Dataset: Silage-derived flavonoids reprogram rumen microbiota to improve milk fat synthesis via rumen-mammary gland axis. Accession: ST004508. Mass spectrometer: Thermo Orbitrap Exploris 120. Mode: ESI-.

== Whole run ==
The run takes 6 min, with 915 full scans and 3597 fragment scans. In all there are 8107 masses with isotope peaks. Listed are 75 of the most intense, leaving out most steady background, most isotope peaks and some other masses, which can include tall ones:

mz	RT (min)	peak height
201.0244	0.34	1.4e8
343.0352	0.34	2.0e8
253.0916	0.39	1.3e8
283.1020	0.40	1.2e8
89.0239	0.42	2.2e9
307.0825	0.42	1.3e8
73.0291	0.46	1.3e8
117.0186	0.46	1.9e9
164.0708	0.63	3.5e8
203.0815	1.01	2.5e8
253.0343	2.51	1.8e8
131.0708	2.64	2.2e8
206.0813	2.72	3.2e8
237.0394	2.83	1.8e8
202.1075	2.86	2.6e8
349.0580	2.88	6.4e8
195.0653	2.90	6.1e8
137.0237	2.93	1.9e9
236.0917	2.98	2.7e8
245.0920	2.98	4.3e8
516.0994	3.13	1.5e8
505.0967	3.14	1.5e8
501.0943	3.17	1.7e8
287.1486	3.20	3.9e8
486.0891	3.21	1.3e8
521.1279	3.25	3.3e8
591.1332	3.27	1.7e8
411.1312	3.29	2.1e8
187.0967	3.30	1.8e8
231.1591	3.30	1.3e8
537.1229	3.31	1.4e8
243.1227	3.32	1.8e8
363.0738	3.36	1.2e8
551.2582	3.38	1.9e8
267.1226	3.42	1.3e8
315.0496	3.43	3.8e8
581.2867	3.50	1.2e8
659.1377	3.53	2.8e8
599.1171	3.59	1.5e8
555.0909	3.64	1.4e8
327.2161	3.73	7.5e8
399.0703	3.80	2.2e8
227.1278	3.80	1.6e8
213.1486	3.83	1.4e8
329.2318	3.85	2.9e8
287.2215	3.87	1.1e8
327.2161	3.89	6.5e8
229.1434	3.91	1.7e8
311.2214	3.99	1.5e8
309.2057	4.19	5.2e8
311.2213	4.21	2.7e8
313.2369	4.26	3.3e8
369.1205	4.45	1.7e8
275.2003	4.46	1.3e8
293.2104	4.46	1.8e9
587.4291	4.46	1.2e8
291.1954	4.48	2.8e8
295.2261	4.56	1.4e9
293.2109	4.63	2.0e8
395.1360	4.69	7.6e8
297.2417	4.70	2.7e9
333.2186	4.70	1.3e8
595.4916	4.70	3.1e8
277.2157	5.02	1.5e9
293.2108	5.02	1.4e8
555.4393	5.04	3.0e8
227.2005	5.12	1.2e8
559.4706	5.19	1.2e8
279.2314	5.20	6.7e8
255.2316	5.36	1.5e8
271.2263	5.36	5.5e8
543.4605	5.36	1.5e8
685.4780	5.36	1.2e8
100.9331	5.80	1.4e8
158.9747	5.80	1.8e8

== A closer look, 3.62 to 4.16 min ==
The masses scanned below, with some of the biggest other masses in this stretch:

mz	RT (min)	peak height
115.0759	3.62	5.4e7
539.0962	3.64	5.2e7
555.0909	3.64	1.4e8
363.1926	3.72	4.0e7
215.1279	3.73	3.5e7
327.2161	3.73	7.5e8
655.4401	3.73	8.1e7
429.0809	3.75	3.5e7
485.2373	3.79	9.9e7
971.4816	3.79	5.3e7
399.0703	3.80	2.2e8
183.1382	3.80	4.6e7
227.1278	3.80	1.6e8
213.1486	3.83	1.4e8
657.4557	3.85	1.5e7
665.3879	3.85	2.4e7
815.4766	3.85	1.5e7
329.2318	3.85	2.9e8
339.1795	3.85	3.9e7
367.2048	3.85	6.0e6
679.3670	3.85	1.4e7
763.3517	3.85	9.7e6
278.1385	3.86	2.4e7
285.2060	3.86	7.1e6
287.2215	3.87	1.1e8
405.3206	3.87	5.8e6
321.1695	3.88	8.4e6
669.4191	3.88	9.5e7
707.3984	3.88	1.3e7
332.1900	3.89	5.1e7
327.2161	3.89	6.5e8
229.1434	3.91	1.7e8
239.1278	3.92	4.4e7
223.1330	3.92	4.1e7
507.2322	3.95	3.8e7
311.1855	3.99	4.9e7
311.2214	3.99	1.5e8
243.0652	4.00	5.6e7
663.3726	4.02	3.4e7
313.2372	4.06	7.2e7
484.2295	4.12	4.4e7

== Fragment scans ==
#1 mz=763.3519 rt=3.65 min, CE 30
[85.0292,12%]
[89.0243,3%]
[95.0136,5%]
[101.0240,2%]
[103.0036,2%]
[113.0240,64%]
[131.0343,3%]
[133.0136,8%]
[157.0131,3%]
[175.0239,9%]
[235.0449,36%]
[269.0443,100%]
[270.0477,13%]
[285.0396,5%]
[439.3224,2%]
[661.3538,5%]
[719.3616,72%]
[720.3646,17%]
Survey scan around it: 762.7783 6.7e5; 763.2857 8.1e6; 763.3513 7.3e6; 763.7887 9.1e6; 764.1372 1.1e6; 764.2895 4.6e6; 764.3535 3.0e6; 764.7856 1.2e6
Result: Likely formula C39H56O15 ([M-H]-, ion C39H55O15-). (p = 0.91).
Peak formulas, by exact mass:
- m/z 719.3616 C38H55O13-
- m/z 285.0396 C15H9O6-
- m/z 269.0443 C15H9O5-
- m/z 235.0449 C8H11O8-
- m/z 175.0239 C6H7O6-
- m/z 133.0136 C4H5O5-
- m/z 113.0240 C5H5O3-
- m/z 95.0136 C5H3O2-
- m/z 85.0292 C4H5O2-

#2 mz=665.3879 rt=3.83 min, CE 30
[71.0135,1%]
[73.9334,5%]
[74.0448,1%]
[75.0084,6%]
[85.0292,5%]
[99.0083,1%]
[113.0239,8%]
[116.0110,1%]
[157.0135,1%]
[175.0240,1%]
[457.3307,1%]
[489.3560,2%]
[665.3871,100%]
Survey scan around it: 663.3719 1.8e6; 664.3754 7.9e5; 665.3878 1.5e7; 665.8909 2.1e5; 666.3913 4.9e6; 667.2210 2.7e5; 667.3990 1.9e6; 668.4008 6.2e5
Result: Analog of Olean-12-en-28-oic acid, 3-(beta-D-glucopyranuronosyloxy)-23-hydroxy-, (3beta,5xi,9xi,18xi)- (CC1(C)CCC2(C(=O)O)CCC3(C)C(=CCC4C5(C)CCC(OC6OC(C(=O)O)C(O)C(O)C6O)C(C)(CO)C5CCC43C)C2C1); mass difference +18.0106, +H2O. That gives C36H57O11-. The link is tentative.
Peak formulas, by exact mass:
- m/z 665.3871 C36H57O11- (precursor)
- m/z 489.3560 C30H49O5-
- m/z 457.3307 C29H45O4-
- m/z 175.0240 C6H7O6-
- m/z 157.0135 C6H5O5-
- m/z 113.0239 C5H5O3-
- m/z 99.0083 C4H3O3-
- m/z 85.0292 C4H5O2-
- m/z 75.0084 C2H3O3-
- m/z 71.0135 C3H3O2-

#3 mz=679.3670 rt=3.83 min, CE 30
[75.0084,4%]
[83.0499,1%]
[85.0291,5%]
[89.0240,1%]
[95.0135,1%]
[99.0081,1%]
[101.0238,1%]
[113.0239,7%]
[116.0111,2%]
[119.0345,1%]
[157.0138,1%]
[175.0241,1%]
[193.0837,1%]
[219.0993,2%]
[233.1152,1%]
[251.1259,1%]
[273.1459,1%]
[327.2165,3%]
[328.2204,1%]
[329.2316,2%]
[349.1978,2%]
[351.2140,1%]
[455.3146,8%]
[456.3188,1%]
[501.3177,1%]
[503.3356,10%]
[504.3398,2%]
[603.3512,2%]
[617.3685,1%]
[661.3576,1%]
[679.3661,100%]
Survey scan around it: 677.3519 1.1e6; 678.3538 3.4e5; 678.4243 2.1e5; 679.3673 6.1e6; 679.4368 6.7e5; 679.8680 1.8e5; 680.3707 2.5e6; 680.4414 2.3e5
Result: Likely formula C36H56O12 ([M-H]-, ion C36H55O12-). (p = 1.00).
Peak formulas, by exact mass:
- m/z 679.3661 C36H55O12- (precursor)
- m/z 661.3576 C36H53O11-
- m/z 617.3685 C35H53O9-
- m/z 603.3512 C34H51O9-
- m/z 503.3356 C30H47O6-
- m/z 455.3146 C29H43O4-
- m/z 329.2316 C18H33O5-
- m/z 327.2165 C18H31O5-
- m/z 175.0241 C6H7O6-
- m/z 157.0138 C6H5O5-
- m/z 119.0345 C4H7O4-
- m/z 113.0239 C5H5O3-
- m/z 101.0238 C4H5O3-
- m/z 99.0081 C4H3O3-
- m/z 95.0135 C5H3O2-
- m/z 89.0240 C3H5O3-
- m/z 85.0291 C4H5O2-
- m/z 83.0499 C5H7O-
- m/z 75.0084 C2H3O3-

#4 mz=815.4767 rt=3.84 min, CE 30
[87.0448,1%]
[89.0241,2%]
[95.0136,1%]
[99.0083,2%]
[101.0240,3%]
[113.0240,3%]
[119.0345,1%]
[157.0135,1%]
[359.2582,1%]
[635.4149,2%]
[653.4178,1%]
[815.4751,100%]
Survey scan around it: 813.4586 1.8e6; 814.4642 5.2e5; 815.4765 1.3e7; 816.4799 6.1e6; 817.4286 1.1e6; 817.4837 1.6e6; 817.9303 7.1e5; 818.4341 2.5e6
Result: Best ion formula, uncertain: C42H71O15-. (p = 0.67).
Peak formulas, by exact mass:
- m/z 815.4751 C42H71O15- (precursor)
- m/z 635.4149 C36H59O9-
- m/z 359.2582 C23H35O3-
- m/z 157.0135 C6H5O5-
- m/z 119.0345 C4H7O4-
- m/z 113.0240 C5H5O3-
- m/z 101.0240 C4H5O3-
- m/z 99.0083 C4H3O3-
- m/z 95.0136 C5H3O2-
- m/z 89.0241 C3H5O3-
- m/z 87.0448 C4H7O2-

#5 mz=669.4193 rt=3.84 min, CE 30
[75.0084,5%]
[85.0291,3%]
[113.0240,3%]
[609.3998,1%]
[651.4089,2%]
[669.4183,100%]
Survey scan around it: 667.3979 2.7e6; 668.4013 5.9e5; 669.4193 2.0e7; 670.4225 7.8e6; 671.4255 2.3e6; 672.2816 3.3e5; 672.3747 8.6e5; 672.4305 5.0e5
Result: Composition C36H61O11-; not identified further. (p = 0.99).
Peak formulas, by exact mass:
- m/z 669.4183 C36H61O11- (precursor)
- m/z 651.4089 C36H59O10-
- m/z 609.3998 C34H57O9-
- m/z 113.0240 C5H5O3-
- m/z 85.0291 C4H5O2-
- m/z 75.0084 C2H3O3-

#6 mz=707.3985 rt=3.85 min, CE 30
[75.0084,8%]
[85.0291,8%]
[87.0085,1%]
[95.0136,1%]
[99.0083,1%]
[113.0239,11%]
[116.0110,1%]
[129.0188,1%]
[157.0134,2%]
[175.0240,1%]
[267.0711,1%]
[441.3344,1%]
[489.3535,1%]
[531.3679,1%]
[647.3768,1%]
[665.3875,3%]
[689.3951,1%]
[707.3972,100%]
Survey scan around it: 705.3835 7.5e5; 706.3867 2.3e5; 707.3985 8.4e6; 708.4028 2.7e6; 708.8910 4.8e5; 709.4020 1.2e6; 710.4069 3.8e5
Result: Composition C38H59O12-; not identified further. (p = 0.99).
Peak formulas, by exact mass:
- m/z 707.3972 C38H59O12- (precursor)
- m/z 665.3875 C36H57O11-
- m/z 647.3768 C36H55O10-
- m/z 531.3679 C32H51O6-
- m/z 441.3344 C29H45O3-
- m/z 267.0711 C9H15O9-
- m/z 175.0240 C6H7O6-
- m/z 157.0134 C6H5O5-
- m/z 129.0188 C5H5O4-
- m/z 113.0239 C5H5O3-
- m/z 99.0083 C4H3O3-
- m/z 95.0136 C5H3O2-
- m/z 87.0085 C3H3O3-
- m/z 85.0291 C4H5O2-
- m/z 75.0084 C2H3O3-

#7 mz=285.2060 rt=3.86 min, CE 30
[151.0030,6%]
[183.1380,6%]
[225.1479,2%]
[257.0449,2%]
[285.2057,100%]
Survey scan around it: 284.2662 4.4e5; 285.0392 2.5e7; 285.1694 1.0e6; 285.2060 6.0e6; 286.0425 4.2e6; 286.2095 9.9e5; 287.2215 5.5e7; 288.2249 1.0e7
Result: Composition C16H29O4-; not identified further. The spectrum may be mixed.

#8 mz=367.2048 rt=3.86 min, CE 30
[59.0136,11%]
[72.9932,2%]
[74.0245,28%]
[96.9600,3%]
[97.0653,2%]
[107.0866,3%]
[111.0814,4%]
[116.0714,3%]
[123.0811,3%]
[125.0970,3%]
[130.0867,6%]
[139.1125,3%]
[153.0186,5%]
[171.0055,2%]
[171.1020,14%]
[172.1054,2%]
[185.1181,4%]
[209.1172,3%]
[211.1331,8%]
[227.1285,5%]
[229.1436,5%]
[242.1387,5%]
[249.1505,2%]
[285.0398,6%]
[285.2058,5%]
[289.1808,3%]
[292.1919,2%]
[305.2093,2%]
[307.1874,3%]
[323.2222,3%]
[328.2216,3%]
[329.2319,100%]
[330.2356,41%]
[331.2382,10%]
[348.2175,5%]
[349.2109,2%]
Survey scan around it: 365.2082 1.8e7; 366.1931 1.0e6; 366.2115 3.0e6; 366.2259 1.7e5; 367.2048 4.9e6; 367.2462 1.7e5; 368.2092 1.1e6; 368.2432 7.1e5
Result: Low-mass fragments fit 171.1020 C9H15O3-, 130.0867 C6H12NO2-, 74.0245 C2H4NO2-, 59.0136 C2H3O2-. Often a marker: 74.0245 (glycinate); isomers are possible.

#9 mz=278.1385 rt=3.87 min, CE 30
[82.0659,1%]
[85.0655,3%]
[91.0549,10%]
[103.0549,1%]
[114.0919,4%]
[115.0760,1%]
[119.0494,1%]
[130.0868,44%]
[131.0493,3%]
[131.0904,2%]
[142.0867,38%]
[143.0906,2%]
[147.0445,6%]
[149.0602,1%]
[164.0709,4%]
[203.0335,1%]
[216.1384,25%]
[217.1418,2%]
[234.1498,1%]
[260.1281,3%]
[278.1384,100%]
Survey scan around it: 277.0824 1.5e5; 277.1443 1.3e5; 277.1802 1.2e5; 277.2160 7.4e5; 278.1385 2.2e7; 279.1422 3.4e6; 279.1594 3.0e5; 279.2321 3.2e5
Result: Likely formula C15H21NO4 ([M-H]-, ion C15H20NO4-). (p = 0.99). Class: Carboxylic acids and derivatives.
Structure candidates for C15H21NO4 [M-H]-, most likely first:
- 8% CC(C)CC(NC(=O)C(O)Cc1ccccc1)C(=O)O (in silico)
- 5% CC(C)CC(O)C(=O)NC(Cc1ccccc1)C(=O)O
- 4% CC(C)C(C(=O)O)N(C)C(=O)C(O)Cc1ccccc1
- 4% CCC(C)C(NC(=O)C(O)Cc1ccccc1)C(=O)O (in silico)
- 79% other
Peak formulas, by exact mass:
- m/z 278.1384 C15H20NO4- (precursor)
- m/z 260.1281 C15H18NO3-
- m/z 216.1384 C14H18NO-
- m/z 164.0709 C9H10NO2-
- m/z 147.0445 C9H7O2-
- m/z 142.0867 C7H12NO2-
- m/z 131.0493 C9H7O-
- m/z 130.0868 C6H12NO2-
- m/z 114.0919 C6H12NO-
- m/z 91.0549 C7H7-
- m/z 85.0655 C5H9O-

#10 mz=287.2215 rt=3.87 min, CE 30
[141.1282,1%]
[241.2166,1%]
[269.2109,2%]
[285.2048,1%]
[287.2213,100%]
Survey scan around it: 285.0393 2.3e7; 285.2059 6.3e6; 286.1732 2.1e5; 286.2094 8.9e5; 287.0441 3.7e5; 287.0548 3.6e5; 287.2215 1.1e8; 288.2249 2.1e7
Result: Composition C16H31O4-; not identified further. (p = 1.00). Class: Fatty Acyls.
Peak formulas, by exact mass:
- m/z 287.2213 C16H31O4- (precursor)
- m/z 269.2109 C16H29O3-
- m/z 241.2166 C15H29O2-
- m/z 141.1282 C9H17O-

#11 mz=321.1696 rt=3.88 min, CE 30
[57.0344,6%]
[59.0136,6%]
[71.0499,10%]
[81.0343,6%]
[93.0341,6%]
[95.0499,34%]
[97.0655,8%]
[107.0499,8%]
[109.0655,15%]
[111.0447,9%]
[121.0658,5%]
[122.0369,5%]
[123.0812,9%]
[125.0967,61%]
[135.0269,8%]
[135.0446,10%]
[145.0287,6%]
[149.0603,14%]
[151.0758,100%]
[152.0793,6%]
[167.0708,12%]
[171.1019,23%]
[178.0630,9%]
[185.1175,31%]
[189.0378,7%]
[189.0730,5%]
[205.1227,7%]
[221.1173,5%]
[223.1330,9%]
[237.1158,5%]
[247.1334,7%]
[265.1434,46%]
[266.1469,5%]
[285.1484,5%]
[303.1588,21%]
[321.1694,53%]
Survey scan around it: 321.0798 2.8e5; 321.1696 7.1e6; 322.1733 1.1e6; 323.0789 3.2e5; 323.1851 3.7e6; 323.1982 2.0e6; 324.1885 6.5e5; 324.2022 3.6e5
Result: Likely formula C18H26O5 ([M-H]-, ion C18H25O5-). (p = 0.99).
Peak formulas, by exact mass:
- m/z 321.1694 C18H25O5- (precursor)
- m/z 303.1588 C18H23O4-
- m/z 285.1484 C18H21O3-
- m/z 265.1434 C15H21O4-
- m/z 247.1334 C15H19O3-
- m/z 223.1330 C13H19O3-
- m/z 221.1173 C13H17O3-
- m/z 205.1227 C13H17O2-
- m/z 185.1175 C10H17O3-
- m/z 171.1019 C9H15O3-
- m/z 167.0708 C9H11O3-
- m/z 151.0758 C9H11O2-
- m/z 149.0603 C9H9O2-
- m/z 145.0287 C9H5O2-
- m/z 135.0446 C8H7O2-
- m/z 125.0967 C8H13O-
- m/z 123.0812 C8H11O-
- m/z 121.0658 C8H9O-
- m/z 111.0447 C6H7O2-
- m/z 109.0655 C7H9O-
- m/z 107.0499 C7H7O-
- m/z 97.0655 C6H9O-
- m/z 95.0499 C6H7O-
- m/z 93.0341 C6H5O-
- m/z 81.0343 C5H5O-
- m/z 71.0499 C4H7O-
- m/z 59.0136 C2H3O2-
- m/z 57.0344 C3H5O-

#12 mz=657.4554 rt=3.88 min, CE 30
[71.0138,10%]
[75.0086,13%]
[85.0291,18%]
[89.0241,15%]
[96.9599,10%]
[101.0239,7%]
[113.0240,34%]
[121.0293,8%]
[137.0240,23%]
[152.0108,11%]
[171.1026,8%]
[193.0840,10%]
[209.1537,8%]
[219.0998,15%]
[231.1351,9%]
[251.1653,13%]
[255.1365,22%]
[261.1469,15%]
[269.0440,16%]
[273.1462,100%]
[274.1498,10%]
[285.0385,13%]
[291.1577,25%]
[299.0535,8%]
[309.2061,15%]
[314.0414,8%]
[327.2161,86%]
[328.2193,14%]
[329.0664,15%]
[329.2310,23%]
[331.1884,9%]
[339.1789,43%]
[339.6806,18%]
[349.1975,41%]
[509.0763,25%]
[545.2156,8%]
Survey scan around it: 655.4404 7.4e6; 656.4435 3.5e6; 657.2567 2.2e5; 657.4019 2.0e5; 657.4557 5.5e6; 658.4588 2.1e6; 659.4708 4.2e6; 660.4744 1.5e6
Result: Low-mass fragments fit 113.0240 C5H5O3-, 101.0239 C4H5O3-, 89.0241 C3H5O3-, 85.0291 C4H5O2-, 75.0086 C2H3O3-, 71.0138 C3H3O2-. Often a marker: 113.0240 (hexuronic acid or hexose fragment); isomers are possible.

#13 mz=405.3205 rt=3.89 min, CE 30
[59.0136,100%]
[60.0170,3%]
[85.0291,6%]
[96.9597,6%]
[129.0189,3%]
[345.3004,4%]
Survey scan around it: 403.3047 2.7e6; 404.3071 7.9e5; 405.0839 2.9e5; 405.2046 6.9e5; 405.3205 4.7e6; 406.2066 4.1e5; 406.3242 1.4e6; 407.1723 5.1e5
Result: Best ion formula, uncertain: C22H45O6-. (p = 0.78).
Peak formulas, by exact mass:
- m/z 85.0291 C4H5O2-
- m/z 59.0136 C2H3O2-

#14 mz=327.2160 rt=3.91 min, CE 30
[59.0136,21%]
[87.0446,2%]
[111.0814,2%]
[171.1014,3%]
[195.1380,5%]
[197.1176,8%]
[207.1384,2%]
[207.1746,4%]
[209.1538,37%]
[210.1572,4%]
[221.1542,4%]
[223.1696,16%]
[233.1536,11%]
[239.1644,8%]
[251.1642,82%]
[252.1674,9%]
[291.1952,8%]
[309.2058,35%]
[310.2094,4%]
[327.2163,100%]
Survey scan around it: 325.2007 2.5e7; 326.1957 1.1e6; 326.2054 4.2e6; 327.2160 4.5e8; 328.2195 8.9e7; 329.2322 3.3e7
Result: Composition C18H31O5-; not identified further. (p = 1.00). Class: Fatty Acyls.
Peak formulas, by exact mass:
- m/z 327.2163 C18H31O5- (precursor)
- m/z 309.2058 C18H29O4-
- m/z 291.1952 C18H27O3-
- m/z 251.1642 C15H23O3-
- m/z 239.1644 C14H23O3-
- m/z 233.1536 C15H21O2-
- m/z 223.1696 C14H23O2-
- m/z 221.1542 C14H21O2-
- m/z 209.1538 C13H21O2-
- m/z 207.1746 C14H23O-
- m/z 197.1176 C11H17O3-
- m/z 195.1380 C12H19O2-
- m/z 59.0136 C2H3O2-

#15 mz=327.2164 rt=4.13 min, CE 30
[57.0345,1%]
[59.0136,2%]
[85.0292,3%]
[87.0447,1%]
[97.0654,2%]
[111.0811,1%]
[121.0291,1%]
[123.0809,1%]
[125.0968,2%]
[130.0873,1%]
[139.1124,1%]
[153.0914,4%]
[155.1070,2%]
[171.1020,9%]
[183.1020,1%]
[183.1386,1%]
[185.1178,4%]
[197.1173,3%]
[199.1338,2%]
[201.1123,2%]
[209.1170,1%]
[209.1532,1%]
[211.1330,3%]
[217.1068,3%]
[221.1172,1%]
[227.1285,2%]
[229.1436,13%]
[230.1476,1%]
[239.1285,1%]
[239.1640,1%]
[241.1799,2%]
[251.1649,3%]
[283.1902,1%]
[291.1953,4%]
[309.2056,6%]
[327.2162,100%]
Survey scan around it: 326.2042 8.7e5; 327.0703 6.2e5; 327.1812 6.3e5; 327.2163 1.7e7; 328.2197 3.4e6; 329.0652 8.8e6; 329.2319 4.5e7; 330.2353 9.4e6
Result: Composition C18H31O5-; not identified further. (p = 1.00). Class: Fatty Acyls.
Peak formulas, by exact mass:
- m/z 327.2162 C18H31O5- (precursor)
- m/z 309.2056 C18H29O4-
- m/z 291.1953 C18H27O3-
- m/z 283.1902 C16H27O4-
- m/z 251.1649 C15H23O3-
- m/z 241.1799 C14H25O3-
- m/z 239.1640 C14H23O3-
- m/z 239.1285 C13H19O4-
- m/z 229.1436 C12H21O4-
- m/z 227.1285 C12H19O4-
- m/z 217.1068 C10H17O5-
- m/z 211.1330 C12H19O3-
- m/z 209.1532 C13H21O2-
- m/z 209.1170 C12H17O3-
- m/z 201.1123 C10H17O4-
- m/z 199.1338 C11H19O3-
- m/z 197.1173 C11H17O3-
- m/z 185.1178 C10H17O3-
- m/z 183.1386 C11H19O2-
- m/z 183.1020 C10H15O3-
- m/z 171.1020 C9H15O3-
- m/z 155.1070 C9H15O2-
- m/z 153.0914 C9H13O2-
- m/z 139.1124 C9H15O-
- m/z 125.0968 C8H13O-
- m/z 123.0809 C8H11O-
- m/z 121.0291 C7H5O2-
- m/z 111.0811 C7H11O-
- m/z 97.0654 C6H9O-
- m/z 87.0447 C4H7O2-
- m/z 85.0292 C4H5O2-
- m/z 59.0136 C2H3O2-
- m/z 57.0345 C3H5O-

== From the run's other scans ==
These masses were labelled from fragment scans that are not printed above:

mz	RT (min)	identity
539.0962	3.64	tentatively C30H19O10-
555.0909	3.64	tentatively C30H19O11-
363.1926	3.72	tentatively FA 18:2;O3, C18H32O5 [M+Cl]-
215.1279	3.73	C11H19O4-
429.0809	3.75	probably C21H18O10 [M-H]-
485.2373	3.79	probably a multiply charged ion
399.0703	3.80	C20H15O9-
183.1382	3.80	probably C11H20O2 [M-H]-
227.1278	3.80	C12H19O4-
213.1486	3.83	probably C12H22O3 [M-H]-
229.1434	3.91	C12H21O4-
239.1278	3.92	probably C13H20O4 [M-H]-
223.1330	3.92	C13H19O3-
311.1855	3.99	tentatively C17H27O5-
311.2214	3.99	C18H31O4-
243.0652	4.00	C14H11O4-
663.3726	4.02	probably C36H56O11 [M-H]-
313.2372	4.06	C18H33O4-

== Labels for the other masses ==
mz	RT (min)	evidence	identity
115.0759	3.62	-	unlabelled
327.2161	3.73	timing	probably [M-H]- of the molecule that gives 363.1926 (tentatively FA 18:2;O3)
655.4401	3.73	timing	probably [2M-H]- of the molecule that gives 363.1926 (tentatively FA 18:2;O3)
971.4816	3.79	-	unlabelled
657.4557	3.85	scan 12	unlabelled
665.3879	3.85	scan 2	C36H57O11-
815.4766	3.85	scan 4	tentatively C42H71O15-
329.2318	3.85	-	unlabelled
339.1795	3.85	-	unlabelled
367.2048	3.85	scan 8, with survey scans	probably an isotope peak of 365.2082
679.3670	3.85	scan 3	probably C36H56O12 [M-H]-
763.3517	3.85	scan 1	probably C39H56O15 [M-H]-
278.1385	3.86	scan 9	probably C15H21NO4 [M-H]-
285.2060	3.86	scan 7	probably C16H29O4- (the spectrum may be mixed)
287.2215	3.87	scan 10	C16H31O4-
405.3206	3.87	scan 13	tentatively C22H45O6-
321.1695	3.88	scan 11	probably C18H26O5 [M-H]-
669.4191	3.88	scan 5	C36H61O11-
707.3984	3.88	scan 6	C38H59O12-
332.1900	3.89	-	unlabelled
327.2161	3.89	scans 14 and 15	C18H31O5-
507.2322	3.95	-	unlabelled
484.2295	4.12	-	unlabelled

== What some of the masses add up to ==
- At 3.72 min, 3 masses probably come from one molecule, tentatively FA 18:2;O3 (C18H32O5): 363.1926 [M+Cl]-, 327.2161 [M-H]- and 655.4401 [2M-H]-.